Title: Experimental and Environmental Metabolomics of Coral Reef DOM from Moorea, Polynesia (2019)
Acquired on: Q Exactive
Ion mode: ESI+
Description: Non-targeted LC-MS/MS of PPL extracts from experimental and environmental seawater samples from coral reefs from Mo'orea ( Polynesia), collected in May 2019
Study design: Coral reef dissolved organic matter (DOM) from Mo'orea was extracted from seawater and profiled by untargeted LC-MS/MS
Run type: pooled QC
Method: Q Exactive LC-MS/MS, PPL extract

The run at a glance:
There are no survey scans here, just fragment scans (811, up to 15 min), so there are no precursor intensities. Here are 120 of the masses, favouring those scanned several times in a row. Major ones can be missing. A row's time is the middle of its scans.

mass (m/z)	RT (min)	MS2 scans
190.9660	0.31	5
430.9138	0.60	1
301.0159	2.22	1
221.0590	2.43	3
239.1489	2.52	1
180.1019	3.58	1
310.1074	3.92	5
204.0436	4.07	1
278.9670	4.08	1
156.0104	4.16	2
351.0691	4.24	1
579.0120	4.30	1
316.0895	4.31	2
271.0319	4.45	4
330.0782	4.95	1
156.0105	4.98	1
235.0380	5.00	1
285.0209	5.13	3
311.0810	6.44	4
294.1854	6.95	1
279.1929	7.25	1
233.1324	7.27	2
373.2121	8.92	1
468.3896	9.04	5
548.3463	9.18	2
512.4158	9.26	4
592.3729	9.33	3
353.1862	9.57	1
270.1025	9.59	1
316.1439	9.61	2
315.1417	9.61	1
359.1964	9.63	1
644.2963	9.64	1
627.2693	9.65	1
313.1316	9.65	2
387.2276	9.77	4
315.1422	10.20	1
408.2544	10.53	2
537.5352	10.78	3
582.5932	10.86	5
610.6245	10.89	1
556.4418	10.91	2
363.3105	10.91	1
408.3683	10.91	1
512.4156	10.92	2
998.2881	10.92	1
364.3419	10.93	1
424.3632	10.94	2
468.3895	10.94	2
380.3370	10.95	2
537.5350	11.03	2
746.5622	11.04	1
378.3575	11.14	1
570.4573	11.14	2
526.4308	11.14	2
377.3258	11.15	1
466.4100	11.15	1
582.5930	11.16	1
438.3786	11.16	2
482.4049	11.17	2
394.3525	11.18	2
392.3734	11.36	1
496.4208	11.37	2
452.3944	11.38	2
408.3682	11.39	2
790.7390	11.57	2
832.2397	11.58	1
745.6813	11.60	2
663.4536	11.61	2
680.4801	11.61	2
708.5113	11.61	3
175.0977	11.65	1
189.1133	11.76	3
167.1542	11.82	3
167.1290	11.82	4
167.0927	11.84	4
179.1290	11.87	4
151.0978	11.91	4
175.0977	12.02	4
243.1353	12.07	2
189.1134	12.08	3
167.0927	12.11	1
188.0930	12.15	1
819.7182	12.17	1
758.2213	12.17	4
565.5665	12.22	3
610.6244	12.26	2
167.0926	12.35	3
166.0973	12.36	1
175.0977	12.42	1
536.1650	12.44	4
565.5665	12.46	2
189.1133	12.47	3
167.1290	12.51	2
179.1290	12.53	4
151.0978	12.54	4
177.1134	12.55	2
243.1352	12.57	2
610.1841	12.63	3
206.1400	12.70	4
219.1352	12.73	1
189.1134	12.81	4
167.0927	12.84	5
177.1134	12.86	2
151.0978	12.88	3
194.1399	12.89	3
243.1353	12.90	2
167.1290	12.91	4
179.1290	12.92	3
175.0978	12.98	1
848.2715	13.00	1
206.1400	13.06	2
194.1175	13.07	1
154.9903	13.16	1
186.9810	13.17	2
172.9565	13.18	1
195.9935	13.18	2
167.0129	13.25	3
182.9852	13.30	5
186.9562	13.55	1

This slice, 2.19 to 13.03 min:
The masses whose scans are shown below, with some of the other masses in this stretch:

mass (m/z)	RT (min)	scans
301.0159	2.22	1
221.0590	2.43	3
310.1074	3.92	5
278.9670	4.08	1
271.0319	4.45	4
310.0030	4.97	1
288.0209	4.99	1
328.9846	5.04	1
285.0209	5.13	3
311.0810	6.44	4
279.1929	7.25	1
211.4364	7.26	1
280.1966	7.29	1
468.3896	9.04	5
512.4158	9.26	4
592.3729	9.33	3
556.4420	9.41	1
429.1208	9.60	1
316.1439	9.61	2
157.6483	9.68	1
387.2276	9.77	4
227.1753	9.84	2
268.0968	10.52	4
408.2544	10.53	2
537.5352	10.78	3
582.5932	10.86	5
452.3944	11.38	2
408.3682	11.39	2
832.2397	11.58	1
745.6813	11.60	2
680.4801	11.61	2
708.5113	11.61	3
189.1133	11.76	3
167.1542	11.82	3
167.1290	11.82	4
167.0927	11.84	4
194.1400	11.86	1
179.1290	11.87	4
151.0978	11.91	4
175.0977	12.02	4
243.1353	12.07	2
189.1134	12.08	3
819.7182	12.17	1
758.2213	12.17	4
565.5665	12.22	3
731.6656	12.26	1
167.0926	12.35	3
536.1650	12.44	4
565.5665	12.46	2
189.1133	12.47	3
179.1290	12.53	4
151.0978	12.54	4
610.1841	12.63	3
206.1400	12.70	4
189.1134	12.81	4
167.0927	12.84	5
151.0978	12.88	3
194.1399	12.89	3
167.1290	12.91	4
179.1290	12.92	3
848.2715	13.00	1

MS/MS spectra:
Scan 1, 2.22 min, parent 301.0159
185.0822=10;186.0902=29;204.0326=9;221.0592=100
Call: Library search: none. Tentative formulas, best first: C10H10ClN4O3S+, score 0.18. Precursor loses SO3 to 221.0592.

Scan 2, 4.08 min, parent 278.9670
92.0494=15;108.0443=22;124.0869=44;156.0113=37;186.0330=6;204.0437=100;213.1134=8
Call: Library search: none. No formula scored well.

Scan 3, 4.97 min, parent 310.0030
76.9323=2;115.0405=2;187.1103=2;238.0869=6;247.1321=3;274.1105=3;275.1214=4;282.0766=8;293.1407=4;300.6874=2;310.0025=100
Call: Ion formula probably C10H10ClN3NaO3S+. Another ion of the same compound would help confirm this.

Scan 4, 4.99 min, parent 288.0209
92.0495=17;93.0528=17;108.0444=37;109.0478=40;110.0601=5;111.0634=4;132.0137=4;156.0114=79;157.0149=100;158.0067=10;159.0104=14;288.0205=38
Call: Likely Cc1onc(NS(=O)(=O)c2ccc(N)cc2)c1Cl (C10H10ClN3O3S, [M+H]+). (p = 0.73).
Ranked candidates for C10H10ClN3O3S [M+H]+: Cc1onc(NS(=O)(=O)c2ccc(N)cc2)c1Cl: 73%; none of these: 27%
Peaks: 288.0205 = C10H11ClN3O3S+ precursor; 159.0104 = C6H7O3S+ (C4H4ClN3 lost); 156.0114 = C6H6NO2S+ (C4H5ClN2O lost); 110.0601 = C6H8NO+ (C4H3ClN2O2S lost); 108.0444 = C6H6NO+ (C4H5ClN2O2S lost); 92.0495 = C6H6N+ (C4H5ClN2O3S lost)

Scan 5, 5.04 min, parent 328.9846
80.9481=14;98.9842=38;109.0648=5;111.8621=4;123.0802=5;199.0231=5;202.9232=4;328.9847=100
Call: Reads as inorganic or metal-containing ion. (p = 0.65)

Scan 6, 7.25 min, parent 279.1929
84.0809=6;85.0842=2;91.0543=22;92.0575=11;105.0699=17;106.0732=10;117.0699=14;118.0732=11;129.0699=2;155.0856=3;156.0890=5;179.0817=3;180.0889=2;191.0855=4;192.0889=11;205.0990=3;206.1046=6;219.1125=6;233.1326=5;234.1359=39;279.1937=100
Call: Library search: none. No formula scored well. Precursor loses C2H7N to 234.1359. Fragments with one fitting formula: 84.0809 C5H10N+.

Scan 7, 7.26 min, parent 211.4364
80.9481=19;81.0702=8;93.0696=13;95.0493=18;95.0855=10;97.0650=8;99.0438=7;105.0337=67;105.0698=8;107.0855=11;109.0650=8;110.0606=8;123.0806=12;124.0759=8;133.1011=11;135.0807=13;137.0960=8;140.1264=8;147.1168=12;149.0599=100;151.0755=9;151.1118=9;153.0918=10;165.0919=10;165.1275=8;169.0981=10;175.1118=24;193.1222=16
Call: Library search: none. No formula scored well.

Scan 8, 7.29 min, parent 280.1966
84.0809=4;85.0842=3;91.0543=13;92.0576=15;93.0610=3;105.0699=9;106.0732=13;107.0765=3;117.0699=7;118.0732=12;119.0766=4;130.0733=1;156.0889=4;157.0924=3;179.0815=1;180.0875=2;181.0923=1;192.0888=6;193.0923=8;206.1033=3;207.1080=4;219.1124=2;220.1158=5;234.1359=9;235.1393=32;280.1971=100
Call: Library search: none. No formula scored well. Precursor loses C2H7N to 235.1393.

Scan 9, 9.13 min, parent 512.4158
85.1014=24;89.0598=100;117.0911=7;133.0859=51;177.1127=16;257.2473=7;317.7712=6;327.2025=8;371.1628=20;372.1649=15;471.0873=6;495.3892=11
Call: [M+NH4]+ of C26H54O8; a weak lead is Dodecylheptaglycol, CCCCCCCCCCCCOCCOCCOCCOCCOCCOCCOCCO or something close to it. (p = 0.67).
Peaks: 495.3892 = C26H55O8+ (NH3 lost); 327.2025 = C14H31O8+ (C12H27N lost); 257.2473 = C16H33O2+; 177.1127 = C8H17O4+; 133.0859 = C6H13O3+; 117.0911 = C6H13O2+; 89.0598 = C4H9O2+; 85.1014 = C6H13+

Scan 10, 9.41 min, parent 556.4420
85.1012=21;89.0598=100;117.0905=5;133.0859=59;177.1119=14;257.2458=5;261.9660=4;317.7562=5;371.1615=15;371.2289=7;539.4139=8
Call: [M+NH4]+ of C28H58O9; a weak lead is Octaethylene glycol monododecyl ether, CCCCCCCCCCCCOCCOCCOCCOCCOCCOCCOCCOCCO or something close to it. (p = 0.57).
Peaks: 177.1119 = C8H17O4+; 133.0859 = C6H13O3+; 117.0905 = C6H13O2+; 89.0598 = C4H9O2+; 85.1012 = C6H13+

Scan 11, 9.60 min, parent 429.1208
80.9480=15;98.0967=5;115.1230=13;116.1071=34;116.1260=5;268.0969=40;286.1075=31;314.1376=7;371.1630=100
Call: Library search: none. No formula scored well. Fragments with one fitting formula: 116.1071 C6H14NO+, 115.1230 C6H15N2+.

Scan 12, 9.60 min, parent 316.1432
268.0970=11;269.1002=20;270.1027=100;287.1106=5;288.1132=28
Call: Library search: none. No formula scored well. Precursor loses C2H4 to 288.1132, C2H6O to 270.1027.

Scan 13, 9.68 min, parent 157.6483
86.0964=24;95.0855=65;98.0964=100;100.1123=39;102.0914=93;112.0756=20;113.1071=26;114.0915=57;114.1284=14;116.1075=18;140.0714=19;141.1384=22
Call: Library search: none. No formula scored well.

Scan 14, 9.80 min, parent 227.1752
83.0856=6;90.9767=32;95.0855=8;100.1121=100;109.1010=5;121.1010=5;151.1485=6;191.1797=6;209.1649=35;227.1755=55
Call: [M+H]+ of C12H22N2O2; best candidate, uncertain: 1,8-diazacyclotetradecane-2,7-dione, O=C1CCCCC(=O)NCCCCCCN1. (p = 0.63).
Ranked candidates for C12H22N2O2 [M+H]+: 1,8-diazacyclotetradecane-2,7-dione, O=C1CCCCC(=O)NCCCCCCN1: 63%; none of these: 37%
Peaks: 227.1755 = C12H23N2O2+ precursor; 209.1649 = C12H21N2O+ (H2O lost); 151.1485 = C11H19+ (CH4N2O2 lost); 121.1010 = C9H13+ (C3H10N2O2 lost); 109.1010 = C8H13+ (C4H10N2O2 lost); 100.1121 = C6H14N+ (C6H9NO2 lost); 95.0855 = C7H11+ (C5H12N2O2 lost); 83.0856 = C6H11+ (C6H12N2O2 lost)

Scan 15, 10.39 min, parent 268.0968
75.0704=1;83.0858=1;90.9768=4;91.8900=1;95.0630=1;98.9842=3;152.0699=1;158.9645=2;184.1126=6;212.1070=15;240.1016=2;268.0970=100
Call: Composition C16H14NO3+; not identified further. (p = 0.90). Likely class: Coumarins and derivatives.
Peaks: 268.0970 = C16H14NO3+ precursor; 240.1016 = C15H14NO2+ (CO lost); 212.1070 = C14H14NO+ (C2O2 lost); 184.1126 = C13H14N+ (C3O3 lost); 152.0699 = C8H10NO2+ (C8H4O lost)

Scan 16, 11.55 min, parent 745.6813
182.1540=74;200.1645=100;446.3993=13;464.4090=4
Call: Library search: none. Tentative formulas, best first: C47H89N2O4+, score 0.72. If C47H89N2O4+: fragments: 464.4090 C29H54NO3+, 446.3993 C29H52NO2+, 200.1645 C11H22NO2+, 182.1540 C11H20NO+.

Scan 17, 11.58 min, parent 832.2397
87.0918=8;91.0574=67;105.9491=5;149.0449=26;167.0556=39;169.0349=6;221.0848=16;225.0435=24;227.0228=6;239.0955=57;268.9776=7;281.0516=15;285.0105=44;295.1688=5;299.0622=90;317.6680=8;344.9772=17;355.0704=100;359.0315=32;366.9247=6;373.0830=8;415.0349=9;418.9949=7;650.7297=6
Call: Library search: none. No formula scored well. Fragments with one fitting formula: 149.0449 C5H9O5+, 87.0918 C4H11N2+.

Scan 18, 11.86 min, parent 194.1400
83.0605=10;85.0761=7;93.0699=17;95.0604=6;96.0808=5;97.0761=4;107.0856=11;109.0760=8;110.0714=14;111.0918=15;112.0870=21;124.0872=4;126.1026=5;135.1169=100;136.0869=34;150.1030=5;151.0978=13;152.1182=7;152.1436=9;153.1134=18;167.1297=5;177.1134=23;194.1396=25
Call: Ion C9H16N5+, likely [M+H]+ of C9H15N5; structure open. (p = 0.71).
Peaks: 194.1396 = C9H16N5+ precursor; 167.1297 = C8H15N4+ (HCN lost); 153.1134 = C7H13N4+ (C2H3N lost); 152.1182 = C8H14N3+ (CH2N2 lost); 151.0978 = C7H11N4+ (C2H5N lost); 150.1030 = C8H12N3+ (CH4N2 lost); 136.0869 = C7H10N3+ (C2H6N2 lost); 126.1026 = C6H12N3+ (C3H4N2 lost); 124.0872 = C6H10N3+ (C3H6N2 lost); 112.0870 = C5H10N3+ (C4H6N2 lost); 111.0918 = C6H11N2+ (C3H5N3 lost); 110.0714 = C5H8N3+ (C4H8N2 lost); 109.0760 = C6H9N2+ (C3H7N3 lost); 97.0761 = C5H9N2+ (C4H7N3 lost); 96.0808 = C6H10N+ (C3H6N4 lost); 95.0604 = C5H7N2+ (C4H9N3 lost); 85.0761 = C4H9N2+ (C5H7N3 lost); 83.0605 = C4H7N2+ (C5H9N3 lost)

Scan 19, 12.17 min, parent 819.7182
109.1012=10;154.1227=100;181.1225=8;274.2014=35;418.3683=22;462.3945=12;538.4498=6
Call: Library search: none. No formula scored well. Fragments with one fitting formula: 154.1227 C9H16NO+, 109.1012 C8H13+.

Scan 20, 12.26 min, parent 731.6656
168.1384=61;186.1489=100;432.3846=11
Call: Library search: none. Tentative formulas, best first: C46H87N2O4+, score 0.68. If C46H87N2O4+: peaks explained: 432.3846 C28H50NO2+, 186.1489 C10H20NO2+, 168.1384 C10H18NO+.

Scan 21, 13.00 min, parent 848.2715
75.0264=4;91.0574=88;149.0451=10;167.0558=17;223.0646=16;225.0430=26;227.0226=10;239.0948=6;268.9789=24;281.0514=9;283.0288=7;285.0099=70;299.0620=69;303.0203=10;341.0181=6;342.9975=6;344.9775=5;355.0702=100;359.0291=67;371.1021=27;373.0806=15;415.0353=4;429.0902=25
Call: Reads as siloxane background ion. (p = 0.95)

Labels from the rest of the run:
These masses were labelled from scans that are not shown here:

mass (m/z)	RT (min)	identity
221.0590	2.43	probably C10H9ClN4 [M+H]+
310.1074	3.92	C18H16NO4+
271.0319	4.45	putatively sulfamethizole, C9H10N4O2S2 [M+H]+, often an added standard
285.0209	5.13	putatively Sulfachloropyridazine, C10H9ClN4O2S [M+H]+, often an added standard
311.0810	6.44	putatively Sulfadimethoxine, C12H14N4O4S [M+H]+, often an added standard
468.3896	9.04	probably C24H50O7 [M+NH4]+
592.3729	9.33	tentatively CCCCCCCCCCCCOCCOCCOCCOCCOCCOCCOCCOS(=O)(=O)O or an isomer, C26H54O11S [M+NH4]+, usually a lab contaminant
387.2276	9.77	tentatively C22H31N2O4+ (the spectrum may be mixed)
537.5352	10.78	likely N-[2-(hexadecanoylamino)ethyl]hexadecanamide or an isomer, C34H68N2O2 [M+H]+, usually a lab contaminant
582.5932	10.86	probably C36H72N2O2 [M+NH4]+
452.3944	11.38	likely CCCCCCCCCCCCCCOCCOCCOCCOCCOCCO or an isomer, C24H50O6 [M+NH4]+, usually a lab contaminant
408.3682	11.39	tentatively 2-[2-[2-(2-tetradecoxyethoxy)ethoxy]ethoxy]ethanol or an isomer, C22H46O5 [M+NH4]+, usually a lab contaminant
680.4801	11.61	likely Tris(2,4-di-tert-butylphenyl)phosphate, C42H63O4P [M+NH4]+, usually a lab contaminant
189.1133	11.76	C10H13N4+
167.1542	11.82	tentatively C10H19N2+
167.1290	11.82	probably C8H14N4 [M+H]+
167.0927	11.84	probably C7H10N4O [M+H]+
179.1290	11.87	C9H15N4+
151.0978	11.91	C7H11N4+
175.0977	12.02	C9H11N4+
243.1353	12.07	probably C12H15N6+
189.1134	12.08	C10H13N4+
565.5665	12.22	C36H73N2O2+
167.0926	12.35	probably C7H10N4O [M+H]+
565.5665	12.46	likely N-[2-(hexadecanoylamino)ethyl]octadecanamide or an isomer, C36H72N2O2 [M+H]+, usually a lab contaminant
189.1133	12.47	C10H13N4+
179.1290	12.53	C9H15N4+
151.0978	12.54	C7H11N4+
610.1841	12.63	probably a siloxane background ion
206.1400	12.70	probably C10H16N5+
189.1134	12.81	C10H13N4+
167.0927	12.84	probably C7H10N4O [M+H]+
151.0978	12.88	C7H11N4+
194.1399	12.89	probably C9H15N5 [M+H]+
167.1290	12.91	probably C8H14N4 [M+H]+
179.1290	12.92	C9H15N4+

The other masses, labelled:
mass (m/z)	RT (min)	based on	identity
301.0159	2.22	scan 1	no label
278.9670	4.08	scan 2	no label
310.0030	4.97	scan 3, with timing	probably [M+Na]+ of the molecule that gives 288.0209 (likely Cc1onc(NS(=O)(=O)c2ccc(N)cc2)c1Cl), often an added standard
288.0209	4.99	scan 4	likely Cc1onc(NS(=O)(=O)c2ccc(N)cc2)c1Cl, C10H10ClN3O3S [M+H]+, often an added standard
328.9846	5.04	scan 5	probably an inorganic or metal-containing ion
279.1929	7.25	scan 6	no label
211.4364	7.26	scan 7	no label
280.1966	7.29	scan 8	no label
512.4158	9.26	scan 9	tentatively Dodecylheptaglycol or an isomer, C26H54O8 [M+NH4]+, usually a lab contaminant
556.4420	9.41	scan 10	tentatively Octaethylene glycol monododecyl ether or an isomer, C28H58O9 [M+NH4]+, usually a lab contaminant
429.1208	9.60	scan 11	no label
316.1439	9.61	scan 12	no label
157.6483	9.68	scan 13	no label
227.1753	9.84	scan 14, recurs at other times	tentatively 1,8-diazacyclotetradecane-2,7-dione, C12H22N2O2 [M+H]+, usually a lab contaminant (perhaps background, or a peak's tail)
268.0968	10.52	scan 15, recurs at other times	C16H14NO3+ (perhaps background, or a peak's tail)
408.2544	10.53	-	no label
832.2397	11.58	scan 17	no label
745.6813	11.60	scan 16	no label
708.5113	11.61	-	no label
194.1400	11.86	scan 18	probably C9H15N5 [M+H]+
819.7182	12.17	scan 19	no label
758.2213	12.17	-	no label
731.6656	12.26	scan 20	no label
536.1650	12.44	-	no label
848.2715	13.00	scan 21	probably a siloxane background ion

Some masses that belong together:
- At 4.99 min, 2 masses probably come from one molecule, likely Cc1onc(NS(=O)(=O)c2ccc(N)cc2)c1Cl (C10H10ClN3O3S), often an added standard: 288.0209 [M+H]+ and 310.0030 [M+Na]+.